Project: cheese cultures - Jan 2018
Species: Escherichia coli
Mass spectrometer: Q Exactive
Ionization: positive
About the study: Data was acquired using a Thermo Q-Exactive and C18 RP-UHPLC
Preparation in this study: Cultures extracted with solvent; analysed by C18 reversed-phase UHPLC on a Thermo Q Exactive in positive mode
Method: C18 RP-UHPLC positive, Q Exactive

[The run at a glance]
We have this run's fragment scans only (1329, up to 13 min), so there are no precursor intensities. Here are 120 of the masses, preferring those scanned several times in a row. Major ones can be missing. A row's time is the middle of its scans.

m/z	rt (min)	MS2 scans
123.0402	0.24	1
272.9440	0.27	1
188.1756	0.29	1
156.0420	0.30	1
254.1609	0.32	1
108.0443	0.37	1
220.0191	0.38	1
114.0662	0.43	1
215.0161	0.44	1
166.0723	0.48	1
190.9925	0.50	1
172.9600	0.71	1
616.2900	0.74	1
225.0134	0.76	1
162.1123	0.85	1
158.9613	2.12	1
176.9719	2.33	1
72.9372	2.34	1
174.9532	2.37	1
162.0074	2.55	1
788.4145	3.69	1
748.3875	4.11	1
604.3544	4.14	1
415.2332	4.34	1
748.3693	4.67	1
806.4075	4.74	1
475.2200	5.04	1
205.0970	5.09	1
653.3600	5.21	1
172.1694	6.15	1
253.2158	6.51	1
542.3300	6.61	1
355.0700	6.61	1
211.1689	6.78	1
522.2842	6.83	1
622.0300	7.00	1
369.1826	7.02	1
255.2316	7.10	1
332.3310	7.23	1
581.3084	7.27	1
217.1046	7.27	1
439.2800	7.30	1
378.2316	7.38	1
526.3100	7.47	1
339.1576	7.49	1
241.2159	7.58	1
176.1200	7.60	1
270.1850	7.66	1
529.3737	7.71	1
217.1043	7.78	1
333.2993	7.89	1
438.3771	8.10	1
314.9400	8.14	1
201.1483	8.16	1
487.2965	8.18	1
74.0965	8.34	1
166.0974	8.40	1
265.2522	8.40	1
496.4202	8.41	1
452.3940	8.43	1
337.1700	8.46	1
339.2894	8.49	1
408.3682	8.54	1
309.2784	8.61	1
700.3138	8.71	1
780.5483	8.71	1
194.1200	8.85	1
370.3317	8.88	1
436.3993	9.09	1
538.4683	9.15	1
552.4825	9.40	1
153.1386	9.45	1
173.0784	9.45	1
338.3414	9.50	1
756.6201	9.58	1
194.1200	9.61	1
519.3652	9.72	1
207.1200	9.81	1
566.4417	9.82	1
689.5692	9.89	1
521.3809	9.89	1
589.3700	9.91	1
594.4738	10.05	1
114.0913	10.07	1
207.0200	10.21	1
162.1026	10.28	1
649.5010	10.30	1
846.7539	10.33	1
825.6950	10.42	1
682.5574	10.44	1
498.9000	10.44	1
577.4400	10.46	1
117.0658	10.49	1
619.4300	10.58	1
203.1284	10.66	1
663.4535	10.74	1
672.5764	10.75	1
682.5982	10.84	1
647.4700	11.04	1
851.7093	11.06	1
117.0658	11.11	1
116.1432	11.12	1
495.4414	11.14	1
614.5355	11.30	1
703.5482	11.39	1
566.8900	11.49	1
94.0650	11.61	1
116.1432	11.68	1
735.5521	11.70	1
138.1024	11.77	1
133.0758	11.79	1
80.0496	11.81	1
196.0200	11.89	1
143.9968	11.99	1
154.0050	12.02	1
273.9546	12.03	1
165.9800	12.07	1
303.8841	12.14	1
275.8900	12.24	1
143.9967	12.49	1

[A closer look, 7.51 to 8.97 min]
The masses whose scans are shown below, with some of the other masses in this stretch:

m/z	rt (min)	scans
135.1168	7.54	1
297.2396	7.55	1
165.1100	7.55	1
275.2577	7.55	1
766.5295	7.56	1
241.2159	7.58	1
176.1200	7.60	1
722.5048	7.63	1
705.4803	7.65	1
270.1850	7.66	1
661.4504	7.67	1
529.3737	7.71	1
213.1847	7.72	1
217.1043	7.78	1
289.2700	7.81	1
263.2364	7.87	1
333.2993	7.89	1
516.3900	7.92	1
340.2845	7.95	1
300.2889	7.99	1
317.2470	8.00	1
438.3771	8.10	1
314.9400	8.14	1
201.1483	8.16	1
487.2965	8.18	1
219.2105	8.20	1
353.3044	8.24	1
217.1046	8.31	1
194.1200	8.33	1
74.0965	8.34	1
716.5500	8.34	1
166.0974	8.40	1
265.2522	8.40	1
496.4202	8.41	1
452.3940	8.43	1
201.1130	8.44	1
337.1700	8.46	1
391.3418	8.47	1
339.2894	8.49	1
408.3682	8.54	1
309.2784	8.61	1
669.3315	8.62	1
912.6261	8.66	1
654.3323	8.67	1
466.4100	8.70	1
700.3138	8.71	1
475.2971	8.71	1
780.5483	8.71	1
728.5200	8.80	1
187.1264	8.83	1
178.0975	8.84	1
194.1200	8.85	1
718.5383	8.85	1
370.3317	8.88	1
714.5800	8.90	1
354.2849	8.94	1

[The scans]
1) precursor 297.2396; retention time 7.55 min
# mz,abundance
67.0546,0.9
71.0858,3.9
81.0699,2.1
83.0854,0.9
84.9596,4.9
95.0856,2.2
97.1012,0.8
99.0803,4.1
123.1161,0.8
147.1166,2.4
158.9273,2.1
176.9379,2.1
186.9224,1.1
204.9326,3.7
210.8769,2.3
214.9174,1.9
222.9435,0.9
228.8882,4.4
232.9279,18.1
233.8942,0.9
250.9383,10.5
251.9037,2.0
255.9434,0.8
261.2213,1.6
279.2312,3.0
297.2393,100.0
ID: Composition C16H34NaO3+; not identified further. Another ion of the same compound would help confirm this.

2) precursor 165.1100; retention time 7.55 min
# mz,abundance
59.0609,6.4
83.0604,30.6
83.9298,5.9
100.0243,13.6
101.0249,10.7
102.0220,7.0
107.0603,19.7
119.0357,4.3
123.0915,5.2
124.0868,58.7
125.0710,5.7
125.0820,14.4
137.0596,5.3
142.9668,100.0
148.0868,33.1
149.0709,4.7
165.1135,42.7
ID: Fragments with one fitting formula: 83.0604 C4H7N2+, 59.0609 C2H7N2+. Formula: undetermined. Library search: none.

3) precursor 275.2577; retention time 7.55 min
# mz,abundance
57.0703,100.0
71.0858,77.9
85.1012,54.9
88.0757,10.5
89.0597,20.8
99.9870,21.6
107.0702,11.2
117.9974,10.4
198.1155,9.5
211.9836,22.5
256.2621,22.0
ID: Tentatively 2-(2-dodecoxyethoxy)ethanol, CCCCCCCCCCCCOCCOCCO or a related isomer (C16H34O3, [M+H]+). Class: Organooxygen compounds.
Peak assignments:
- 57.0703 C4H9+
- 71.0858 C5H11+
- 85.1012 C6H13+ (C10H22O3 lost)
- 107.0702 C4H11O3+ (C12H24 lost)

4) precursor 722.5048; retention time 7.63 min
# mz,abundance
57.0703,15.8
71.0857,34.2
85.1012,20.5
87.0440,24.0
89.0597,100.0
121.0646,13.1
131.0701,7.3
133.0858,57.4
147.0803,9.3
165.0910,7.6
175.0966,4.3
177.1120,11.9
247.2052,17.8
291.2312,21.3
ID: Tentatively CCCCCCCCCc1ccc(OCCOCCOCCOCCOCCOCCOCCOCCOCCOCCOCCO)cc1 or a related isomer (C37H68O12, [M+NH4]+). Class: Phenol ethers.
Candidates for C37H68O12 [M+NH4]+, with the chance of each:
- CCCCCCCCCc1ccc(OCCOCCOCCOCCOCCOCCOCCOCCOCCOCCOCCO)cc1, p=0.37
- CCCCCCC(C)(C)c1ccc(OCCOCCOCCOCCOCCOCCOCCOCCOCCOCCOCCO)cc1, p=0.11
- CCC(C)CCC(CC)c1ccc(OCCOCCOCCOCCOCCOCCOCCOCCOCCOCCOCCO)cc1, p=0.06
- not listed, p=0.46
Peak assignments:
- 57.0703 C4H9+
- 71.0857 C5H11+
- 85.1012 C6H13+
- 87.0440 C4H7O2+
- 89.0597 C4H9O2+
- 121.0646 C8H9O+
- 131.0701 C6H11O3+
- 133.0858 C6H13O3+
- 147.0803 C10H11O+
- 165.0910 C10H13O2+
- 175.0966 C8H15O4+
- 177.1120 C8H17O4+
- 247.2052 C17H27O+
- 291.2312 C19H31O2+

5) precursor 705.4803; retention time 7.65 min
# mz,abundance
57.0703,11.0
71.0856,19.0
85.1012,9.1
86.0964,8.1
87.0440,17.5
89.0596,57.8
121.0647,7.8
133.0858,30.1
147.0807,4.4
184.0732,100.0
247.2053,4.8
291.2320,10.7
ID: Appears at about the same time as scan 4, and the two masses fit one molecule, C37H68O12, as [M+NH4]+ there and [M+H]+ here. Without that clue: Fragments with one fitting formula: 133.0858 C6H13O3+, 121.0647 C8H9O+, 89.0596 C4H9O2+, 87.0440 C4H7O2+, 86.0964 C5H12N+, 85.1012 C6H13+, 71.0856 C5H11+, 57.0703 C4H9+. Candidate ion formulas, none certain: C36H70N2O9P+ 0.10. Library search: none.

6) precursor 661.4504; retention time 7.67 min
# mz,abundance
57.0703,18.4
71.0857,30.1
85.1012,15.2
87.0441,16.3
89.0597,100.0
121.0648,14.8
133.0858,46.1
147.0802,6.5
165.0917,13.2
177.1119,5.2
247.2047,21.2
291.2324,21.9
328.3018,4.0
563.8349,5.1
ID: Tentatively CCCCCCCCCc1ccc(OCCOCCOCCOCCOCCOCCOCCOCCOCCOCCO)cc1 or a related isomer (C35H64O11, [M+H]+). Class: Phenol ethers.
Candidates for C35H64O11 [M+H]+, with the chance of each:
- CCCCCCCCCc1ccc(OCCOCCOCCOCCOCCOCCOCCOCCOCCOCCO)cc1, p=0.33
- CC(C)CC(C)CC(C)c1ccc(OCCOCCOCCOCCOCCOCCOCCOCCOCCOCCO)cc1, p=0.08
- CC(C)C(C)CC(C)(C)c1ccc(OCCOCCOCCOCCOCCOCCOCCOCCOCCOCCO)cc1, p=0.06
- CCCCCCC(C)(C)c1ccc(OCCOCCOCCOCCOCCOCCOCCOCCOCCOCCO)cc1, p=0.04
- CCCCCCCCCc1ccccc1OCCOCCOCCOCCOCCOCCOCCOCCOCCOCCO, p=0.03
- not listed, p=0.46
Peak assignments:
- 57.0703 C4H9+
- 71.0857 C5H11+
- 85.1012 C6H13+
- 87.0441 C4H7O2+
- 89.0597 C4H9O2+
- 121.0648 C8H9O+
- 133.0858 C6H13O3+
- 147.0802 C10H11O+
- 165.0917 C10H13O2+
- 177.1119 C8H17O4+
- 247.2047 C17H27O+
- 291.2324 C19H31O2+

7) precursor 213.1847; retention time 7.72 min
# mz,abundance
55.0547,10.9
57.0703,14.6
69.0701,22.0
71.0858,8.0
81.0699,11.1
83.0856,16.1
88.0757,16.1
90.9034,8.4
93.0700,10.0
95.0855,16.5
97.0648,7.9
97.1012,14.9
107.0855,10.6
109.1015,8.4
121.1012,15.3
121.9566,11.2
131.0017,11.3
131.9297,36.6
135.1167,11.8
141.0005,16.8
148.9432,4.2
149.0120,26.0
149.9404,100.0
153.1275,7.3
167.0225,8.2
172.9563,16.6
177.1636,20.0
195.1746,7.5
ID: Composition C13H25O2+; not identified further. Some main peaks are unassigned, so the spectrum may be mixed.

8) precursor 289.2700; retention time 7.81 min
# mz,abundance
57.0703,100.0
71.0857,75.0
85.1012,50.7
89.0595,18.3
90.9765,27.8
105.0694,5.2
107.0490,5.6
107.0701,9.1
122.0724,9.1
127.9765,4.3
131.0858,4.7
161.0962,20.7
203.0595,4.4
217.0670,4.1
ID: Fragments with one fitting formula: 89.0595 C4H9O2+, 85.1012 C6H13+, 71.0857 C5H11+, 57.0703 C4H9+. Formula: undetermined. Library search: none.

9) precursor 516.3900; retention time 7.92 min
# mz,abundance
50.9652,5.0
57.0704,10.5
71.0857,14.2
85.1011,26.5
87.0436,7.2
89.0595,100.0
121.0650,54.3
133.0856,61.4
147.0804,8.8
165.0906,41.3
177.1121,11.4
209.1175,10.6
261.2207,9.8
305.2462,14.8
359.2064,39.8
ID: Tentatively CCCCCCCCCCc1ccc(OCCOCCOCCOCCOCCOCCO)cc1 or a related isomer (C28H50O7, [M+NH4]+).
Candidates for C28H50O7 [M+NH4]+, with the chance of each:
- CCCCCCCCCCc1ccc(OCCOCCOCCOCCOCCOCCO)cc1, p=0.30
- CCCCCCCC(C)(C)c1ccc(OCCOCCOCCOCCOCCOCCO)cc1 (in silico), p=0.03
- not listed, p=0.67
Peak assignments:
- 57.0704 C4H9+
- 71.0857 C5H11+
- 85.1011 C6H13+
- 87.0436 C4H7O2+
- 121.0650 C8H9O+
- 147.0804 C10H11O+
- 165.0906 C10H13O2+
- 209.1175 C12H17O3+
- 261.2207 C18H29O+
- 359.2064 C18H31O7+ (C10H23N lost)

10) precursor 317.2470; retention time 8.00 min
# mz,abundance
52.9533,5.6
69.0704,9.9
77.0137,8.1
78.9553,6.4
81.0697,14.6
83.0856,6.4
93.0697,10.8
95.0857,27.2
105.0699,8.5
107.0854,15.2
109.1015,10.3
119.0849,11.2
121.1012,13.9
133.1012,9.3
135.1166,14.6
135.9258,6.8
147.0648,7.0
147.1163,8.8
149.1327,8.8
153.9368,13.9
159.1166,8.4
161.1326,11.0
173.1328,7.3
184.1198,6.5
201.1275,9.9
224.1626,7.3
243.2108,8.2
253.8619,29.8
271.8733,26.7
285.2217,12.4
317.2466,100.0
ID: Composition C21H33O2+; not identified further.
Peak assignments:
- 69.0704 C5H9+
- 81.0697 C6H9+
- 83.0856 C6H11+
- 93.0697 C7H9+
- 95.0857 C7H11+
- 105.0699 C8H9+
- 107.0854 C8H11+
- 109.1015 C8H13+
- 119.0849 C9H11+ (C12H22O2 lost)
- 121.1012 C9H13+ (C12H20O2 lost)
- 133.1012 C10H13+ (C11H20O2 lost)
- 135.1166 C10H15+ (C11H18O2 lost)
- 147.1163 C11H15+ (C10H18O2 lost)
- 149.1327 C11H17+ (C10H16O2 lost)
- 159.1166 C12H15+ (C9H18O2 lost)
- 161.1326 C12H17+ (C9H16O2 lost)
- 173.1328 C13H17+ (C8H16O2 lost)
- 201.1275 C14H17O+ (C7H16O lost)
- 243.2108 C18H27+ (C3H6O2 lost)
- 285.2217 C20H29O+ (CH4O lost)
- 317.2466 precursor

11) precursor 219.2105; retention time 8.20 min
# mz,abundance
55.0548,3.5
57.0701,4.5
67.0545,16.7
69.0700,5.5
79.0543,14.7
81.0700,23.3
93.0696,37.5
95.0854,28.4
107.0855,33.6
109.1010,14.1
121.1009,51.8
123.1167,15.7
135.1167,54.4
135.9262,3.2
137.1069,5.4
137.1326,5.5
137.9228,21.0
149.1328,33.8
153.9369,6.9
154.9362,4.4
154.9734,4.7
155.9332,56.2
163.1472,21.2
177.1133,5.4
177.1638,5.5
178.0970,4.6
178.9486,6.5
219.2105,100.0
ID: Composition C16H27+; not identified further.
Peak assignments:
- 55.0548 C4H7+ (C12H20 lost)
- 57.0701 C4H9+ (C12H18 lost)
- 67.0545 C5H7+ (C11H20 lost)
- 69.0700 C5H9+ (C11H18 lost)
- 79.0543 C6H7+ (C10H20 lost)
- 81.0700 C6H9+ (C10H18 lost)
- 93.0696 C7H9+ (C9H18 lost)
- 95.0854 C7H11+ (C9H16 lost)
- 107.0855 C8H11+ (C8H16 lost)
- 109.1010 C8H13+ (C8H14 lost)
- 121.1009 C9H13+ (C7H14 lost)
- 123.1167 C9H15+ (C7H12 lost)
- 135.1167 C10H15+ (C6H12 lost)
- 137.1326 C10H17+ (C6H10 lost)
- 149.1328 C11H17+ (C5H10 lost)
- 163.1472 C12H19+ (C4H8 lost)
- 177.1638 C13H21+ (C3H6 lost)
- 219.2105 precursor

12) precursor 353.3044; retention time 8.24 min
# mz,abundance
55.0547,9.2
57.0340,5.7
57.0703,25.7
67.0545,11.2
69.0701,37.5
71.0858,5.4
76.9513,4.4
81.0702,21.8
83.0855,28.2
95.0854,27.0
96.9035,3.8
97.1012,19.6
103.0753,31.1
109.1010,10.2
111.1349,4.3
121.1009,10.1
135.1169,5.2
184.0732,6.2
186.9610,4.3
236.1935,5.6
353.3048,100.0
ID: Probably MG 19:1, C22H42O4, as [M+H-H2O]+.
Peak assignments:
- 55.0547 C4H7+
- 57.0340 C3H5O+
- 57.0703 C4H9+
- 67.0545 C5H7+
- 69.0701 C5H9+
- 71.0858 C5H11+
- 81.0702 C6H9+
- 83.0855 C6H11+
- 95.0854 C7H11+
- 97.1012 C7H13+
- 103.0753 C5H11O2+
- 109.1010 C8H13+
- 121.1009 C9H13+
- 135.1169 C10H15+
- 353.3048 precursor

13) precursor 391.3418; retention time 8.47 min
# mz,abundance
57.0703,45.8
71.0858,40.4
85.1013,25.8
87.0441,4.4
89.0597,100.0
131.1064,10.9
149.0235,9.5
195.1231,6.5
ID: Tentatively 2-[2-[2-(2-tetradecoxyethoxy)ethoxy]ethoxy]ethanol, CCCCCCCCCCCCCCOCCOCCOCCOCCO or a related isomer (C22H46O5, [M+H]+). Class: Organooxygen compounds.
Peak assignments:
- 57.0703 C4H9+
- 71.0858 C5H11+
- 85.1013 C6H13+
- 87.0441 C4H7O2+
- 131.1064 C7H15O2+
- 195.1231 C8H19O5+ (C14H28 lost)

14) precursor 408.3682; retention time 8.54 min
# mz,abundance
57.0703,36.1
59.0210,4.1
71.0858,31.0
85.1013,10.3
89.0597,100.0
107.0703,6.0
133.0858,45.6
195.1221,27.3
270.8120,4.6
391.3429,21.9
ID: Appears at about the same time as scan 13, and the two masses fit one molecule, C22H46O5, as [M+H]+ there and [M+NH4]+ here. Tentatively 2-[2-[2-(2-tetradecoxyethoxy)ethoxy]ethoxy]ethanol, CCCCCCCCCCCCCCOCCOCCOCCOCCO or a related isomer (C22H46O5, [M+NH4]+). Class: Organooxygen compounds.
Peak assignments:
- 57.0703 C4H9+
- 71.0858 C5H11+
- 85.1013 C6H13+
- 107.0703 C4H11O3+
- 195.1221 C8H19O5+
- 391.3429 C22H47O5+ (NH3 lost)

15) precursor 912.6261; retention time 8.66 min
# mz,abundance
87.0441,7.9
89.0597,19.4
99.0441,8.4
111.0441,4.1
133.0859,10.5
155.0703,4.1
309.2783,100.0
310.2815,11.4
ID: Likely formula C46H86O16 ([M+NH4]+, ion C46H90NO16+).
Peak assignments:
- 87.0441 C4H7O2+
- 89.0597 C4H9O2+
- 99.0441 C5H7O2+
- 111.0441 C6H7O2+
- 133.0859 C6H13O3+
- 155.0703 C8H11O3+
- 309.2783 C20H37O2+

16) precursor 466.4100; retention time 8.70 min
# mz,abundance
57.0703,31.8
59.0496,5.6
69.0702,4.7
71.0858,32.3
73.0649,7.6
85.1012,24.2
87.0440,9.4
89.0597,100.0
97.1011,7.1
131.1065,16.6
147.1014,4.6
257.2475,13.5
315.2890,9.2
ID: Tentatively CCCCCCCCCCCCCCCOCCOCCOCCOCCOCCO or a related isomer (C25H52O6, [M+NH4]+). Class: Organooxygen compounds.
Candidates for C25H52O6 [M+NH4]+, with the chance of each:
- CCCCCCCCCCCCCCCOCCOCCOCCOCCOCCO, p=0.12
- CCCCCCCCCCCCCOCC(C)OCC(C)OCCOCCOCCO, p=0.05
- not listed, p=0.83
Peak assignments:
- 57.0703 C4H9+
- 59.0496 C3H7O+
- 69.0702 C5H9+
- 71.0858 C5H11+
- 73.0649 C4H9O+
- 85.1012 C6H13+
- 87.0440 C4H7O2+
- 97.1011 C7H13+
- 131.1065 C7H15O2+
- 147.1014 C7H15O3+

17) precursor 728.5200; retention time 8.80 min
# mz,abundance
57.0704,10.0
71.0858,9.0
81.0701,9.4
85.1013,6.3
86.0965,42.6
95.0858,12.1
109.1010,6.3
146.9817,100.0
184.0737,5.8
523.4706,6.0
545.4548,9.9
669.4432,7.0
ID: Likely formula C38H76NO8P ([M+Na]+, ion C38H76NNaO8P+). Class: Glycerophospholipids.
Peak assignments:
- 57.0704 C4H9+
- 71.0858 C5H11+
- 81.0701 C6H9+
- 85.1013 C6H13+
- 86.0965 C5H12N+
- 95.0858 C7H11+
- 109.1010 C8H13+
- 146.9817 C2H5NaO4P+
- 669.4432 C35H67NaO8P+ (C3H9N lost)

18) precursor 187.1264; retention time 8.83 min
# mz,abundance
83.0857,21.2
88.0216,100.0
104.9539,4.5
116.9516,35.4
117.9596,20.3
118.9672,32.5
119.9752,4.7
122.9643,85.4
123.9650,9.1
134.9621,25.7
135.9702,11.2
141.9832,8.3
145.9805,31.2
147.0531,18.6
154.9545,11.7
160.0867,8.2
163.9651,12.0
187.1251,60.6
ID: Best ion formula, uncertain: C9H19N2S+. The call may need more than this one scan. Some main peaks are unassigned, so the spectrum may be mixed.

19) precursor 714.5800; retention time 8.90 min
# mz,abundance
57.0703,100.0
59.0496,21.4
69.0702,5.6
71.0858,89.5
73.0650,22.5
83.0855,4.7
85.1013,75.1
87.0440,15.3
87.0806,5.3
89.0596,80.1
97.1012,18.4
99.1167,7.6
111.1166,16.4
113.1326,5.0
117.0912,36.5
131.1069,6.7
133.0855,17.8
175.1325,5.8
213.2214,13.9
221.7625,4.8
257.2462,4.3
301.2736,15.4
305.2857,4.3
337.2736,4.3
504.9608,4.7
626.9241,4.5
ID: Fragments with one fitting formula: 131.1069 C7H15O2+, 117.0912 C6H13O2+, 113.1326 C8H17+, 111.1166 C8H15+, 99.1167 C7H15+, 97.1012 C7H13+, 89.0596 C4H9O2+, 87.0806 C5H11O+, 87.0440 C4H7O2+, 85.1013 C6H13+, 73.0650 C4H9O+, 71.0858 C5H11+, 69.0702 C5H9+, 59.0496 C3H7O+, 57.0703 C4H9+. Formula: undetermined. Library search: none.

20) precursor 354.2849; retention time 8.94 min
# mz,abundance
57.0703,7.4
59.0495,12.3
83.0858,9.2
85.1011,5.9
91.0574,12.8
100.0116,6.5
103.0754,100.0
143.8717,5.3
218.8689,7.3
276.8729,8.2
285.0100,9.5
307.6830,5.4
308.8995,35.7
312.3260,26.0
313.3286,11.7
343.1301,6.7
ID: Best ion formula, uncertain: C17H40NO6+. Class: Organooxygen compounds.
Candidates for C17H36O6 [M+NH4]+, with the chance of each:
- CCCCOCCOCCOCOCCOCCOCCCC, p=0.21
- CCCCCCOCCOCCOCCOCCOCCOC, p=0.07
- not listed, p=0.72
Peak assignments:
- 57.0703 C4H9+
- 59.0495 C3H7O+
- 83.0858 C6H11+
- 85.1011 C6H13+
- 103.0754 C5H11O2+

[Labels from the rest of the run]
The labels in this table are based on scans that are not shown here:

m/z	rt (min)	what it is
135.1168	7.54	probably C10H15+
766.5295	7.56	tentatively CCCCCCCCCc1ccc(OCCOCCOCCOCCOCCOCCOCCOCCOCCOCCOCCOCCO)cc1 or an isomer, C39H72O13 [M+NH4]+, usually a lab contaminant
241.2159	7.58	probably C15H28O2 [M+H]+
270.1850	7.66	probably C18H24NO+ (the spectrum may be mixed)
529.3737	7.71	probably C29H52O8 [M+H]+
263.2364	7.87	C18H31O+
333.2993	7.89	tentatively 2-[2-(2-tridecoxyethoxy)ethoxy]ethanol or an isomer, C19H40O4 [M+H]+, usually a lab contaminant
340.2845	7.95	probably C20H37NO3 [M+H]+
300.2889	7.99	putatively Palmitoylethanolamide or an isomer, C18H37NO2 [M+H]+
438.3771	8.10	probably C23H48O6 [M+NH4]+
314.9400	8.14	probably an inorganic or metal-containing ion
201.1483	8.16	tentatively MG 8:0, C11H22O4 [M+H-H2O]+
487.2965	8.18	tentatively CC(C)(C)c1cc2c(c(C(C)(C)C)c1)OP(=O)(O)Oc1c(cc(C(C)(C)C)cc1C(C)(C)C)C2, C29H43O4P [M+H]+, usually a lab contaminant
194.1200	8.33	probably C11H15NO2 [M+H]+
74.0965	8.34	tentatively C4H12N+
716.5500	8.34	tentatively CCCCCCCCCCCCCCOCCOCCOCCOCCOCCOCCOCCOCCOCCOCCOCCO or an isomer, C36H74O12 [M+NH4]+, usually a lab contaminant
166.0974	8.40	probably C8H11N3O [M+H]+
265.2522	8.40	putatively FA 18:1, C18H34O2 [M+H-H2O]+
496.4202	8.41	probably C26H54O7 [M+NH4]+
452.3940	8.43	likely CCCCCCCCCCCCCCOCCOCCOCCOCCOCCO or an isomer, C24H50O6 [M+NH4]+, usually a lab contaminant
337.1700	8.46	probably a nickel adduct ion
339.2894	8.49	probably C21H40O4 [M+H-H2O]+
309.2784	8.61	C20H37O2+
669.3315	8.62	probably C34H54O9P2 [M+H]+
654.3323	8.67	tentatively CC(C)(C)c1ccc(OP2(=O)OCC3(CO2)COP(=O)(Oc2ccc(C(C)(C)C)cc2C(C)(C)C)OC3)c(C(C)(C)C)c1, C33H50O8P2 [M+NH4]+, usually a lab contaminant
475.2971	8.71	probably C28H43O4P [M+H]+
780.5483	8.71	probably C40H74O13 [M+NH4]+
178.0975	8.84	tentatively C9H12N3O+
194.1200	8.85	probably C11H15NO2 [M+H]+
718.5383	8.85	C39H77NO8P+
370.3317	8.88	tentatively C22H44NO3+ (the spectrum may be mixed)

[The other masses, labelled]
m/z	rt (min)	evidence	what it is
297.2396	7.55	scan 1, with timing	probably [M+Na]+ of the molecule that gives 275.2577 (tentatively 2-(2-dodecoxyethoxy)ethanol or an isomer), usually a lab contaminant
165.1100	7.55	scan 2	no label
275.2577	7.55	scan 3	tentatively 2-(2-dodecoxyethoxy)ethanol or an isomer, C16H34O3 [M+H]+, usually a lab contaminant
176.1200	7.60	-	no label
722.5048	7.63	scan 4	tentatively CCCCCCCCCc1ccc(OCCOCCOCCOCCOCCOCCOCCOCCOCCOCCOCCO)cc1 or an isomer, C37H68O12 [M+NH4]+, usually a lab contaminant
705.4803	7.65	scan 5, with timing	probably [M+H]+ of the molecule that gives 722.5048 (C37H68O12), usually a lab contaminant
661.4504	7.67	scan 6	tentatively CCCCCCCCCc1ccc(OCCOCCOCCOCCOCCOCCOCCOCCOCCOCCO)cc1 or an isomer, C35H64O11 [M+H]+, usually a lab contaminant
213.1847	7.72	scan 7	probably C13H25O2+ (the spectrum may be mixed)
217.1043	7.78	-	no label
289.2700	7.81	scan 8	no label
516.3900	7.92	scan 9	tentatively CCCCCCCCCCc1ccc(OCCOCCOCCOCCOCCOCCO)cc1 or an isomer, C28H50O7 [M+NH4]+, usually a lab contaminant
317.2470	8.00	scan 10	C21H33O2+
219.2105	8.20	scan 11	C16H27+
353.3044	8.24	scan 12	likely MG 19:1, C22H42O4 [M+H-H2O]+
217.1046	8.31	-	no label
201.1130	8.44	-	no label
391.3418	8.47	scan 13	tentatively 2-[2-[2-(2-tetradecoxyethoxy)ethoxy]ethoxy]ethanol or an isomer, C22H46O5 [M+H]+, usually a lab contaminant
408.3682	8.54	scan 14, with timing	probably [M+NH4]+ of the molecule that gives 391.3418 (C22H46O5), usually a lab contaminant
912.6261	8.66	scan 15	probably C46H86O16 [M+NH4]+
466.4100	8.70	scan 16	tentatively CCCCCCCCCCCCCCCOCCOCCOCCOCCOCCO or an isomer, C25H52O6 [M+NH4]+, usually a lab contaminant
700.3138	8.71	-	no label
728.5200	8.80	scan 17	probably C38H76NO8P [M+Na]+
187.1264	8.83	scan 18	tentatively C9H19N2S+ (the spectrum may be mixed)
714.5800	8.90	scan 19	no label
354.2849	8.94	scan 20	tentatively C17H40NO6+

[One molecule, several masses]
- At 7.55 min, 2 masses probably come from one molecule, tentatively 2-(2-dodecoxyethoxy)ethanol or an isomer (C16H34O3), usually a lab contaminant: 275.2577 [M+H]+ and 297.2396 [M+Na]+.
- At 7.63 min, 2 masses probably come from one molecule, tentatively CCCCCCCCCc1ccc(OCCOCCOCCOCCOCCOCCOCCOCCOCCOCCOCCO)cc1 or an isomer (C37H68O12), usually a lab contaminant: 722.5048 [M+NH4]+ and 705.4803 [M+H]+.
- At 8.47 min, 2 masses probably come from one molecule, tentatively 2-[2-[2-(2-tetradecoxyethoxy)ethoxy]ethoxy]ethanol or an isomer (C22H46O5), usually a lab contaminant: 391.3418 [M+H]+ and 408.3682 [M+NH4]+.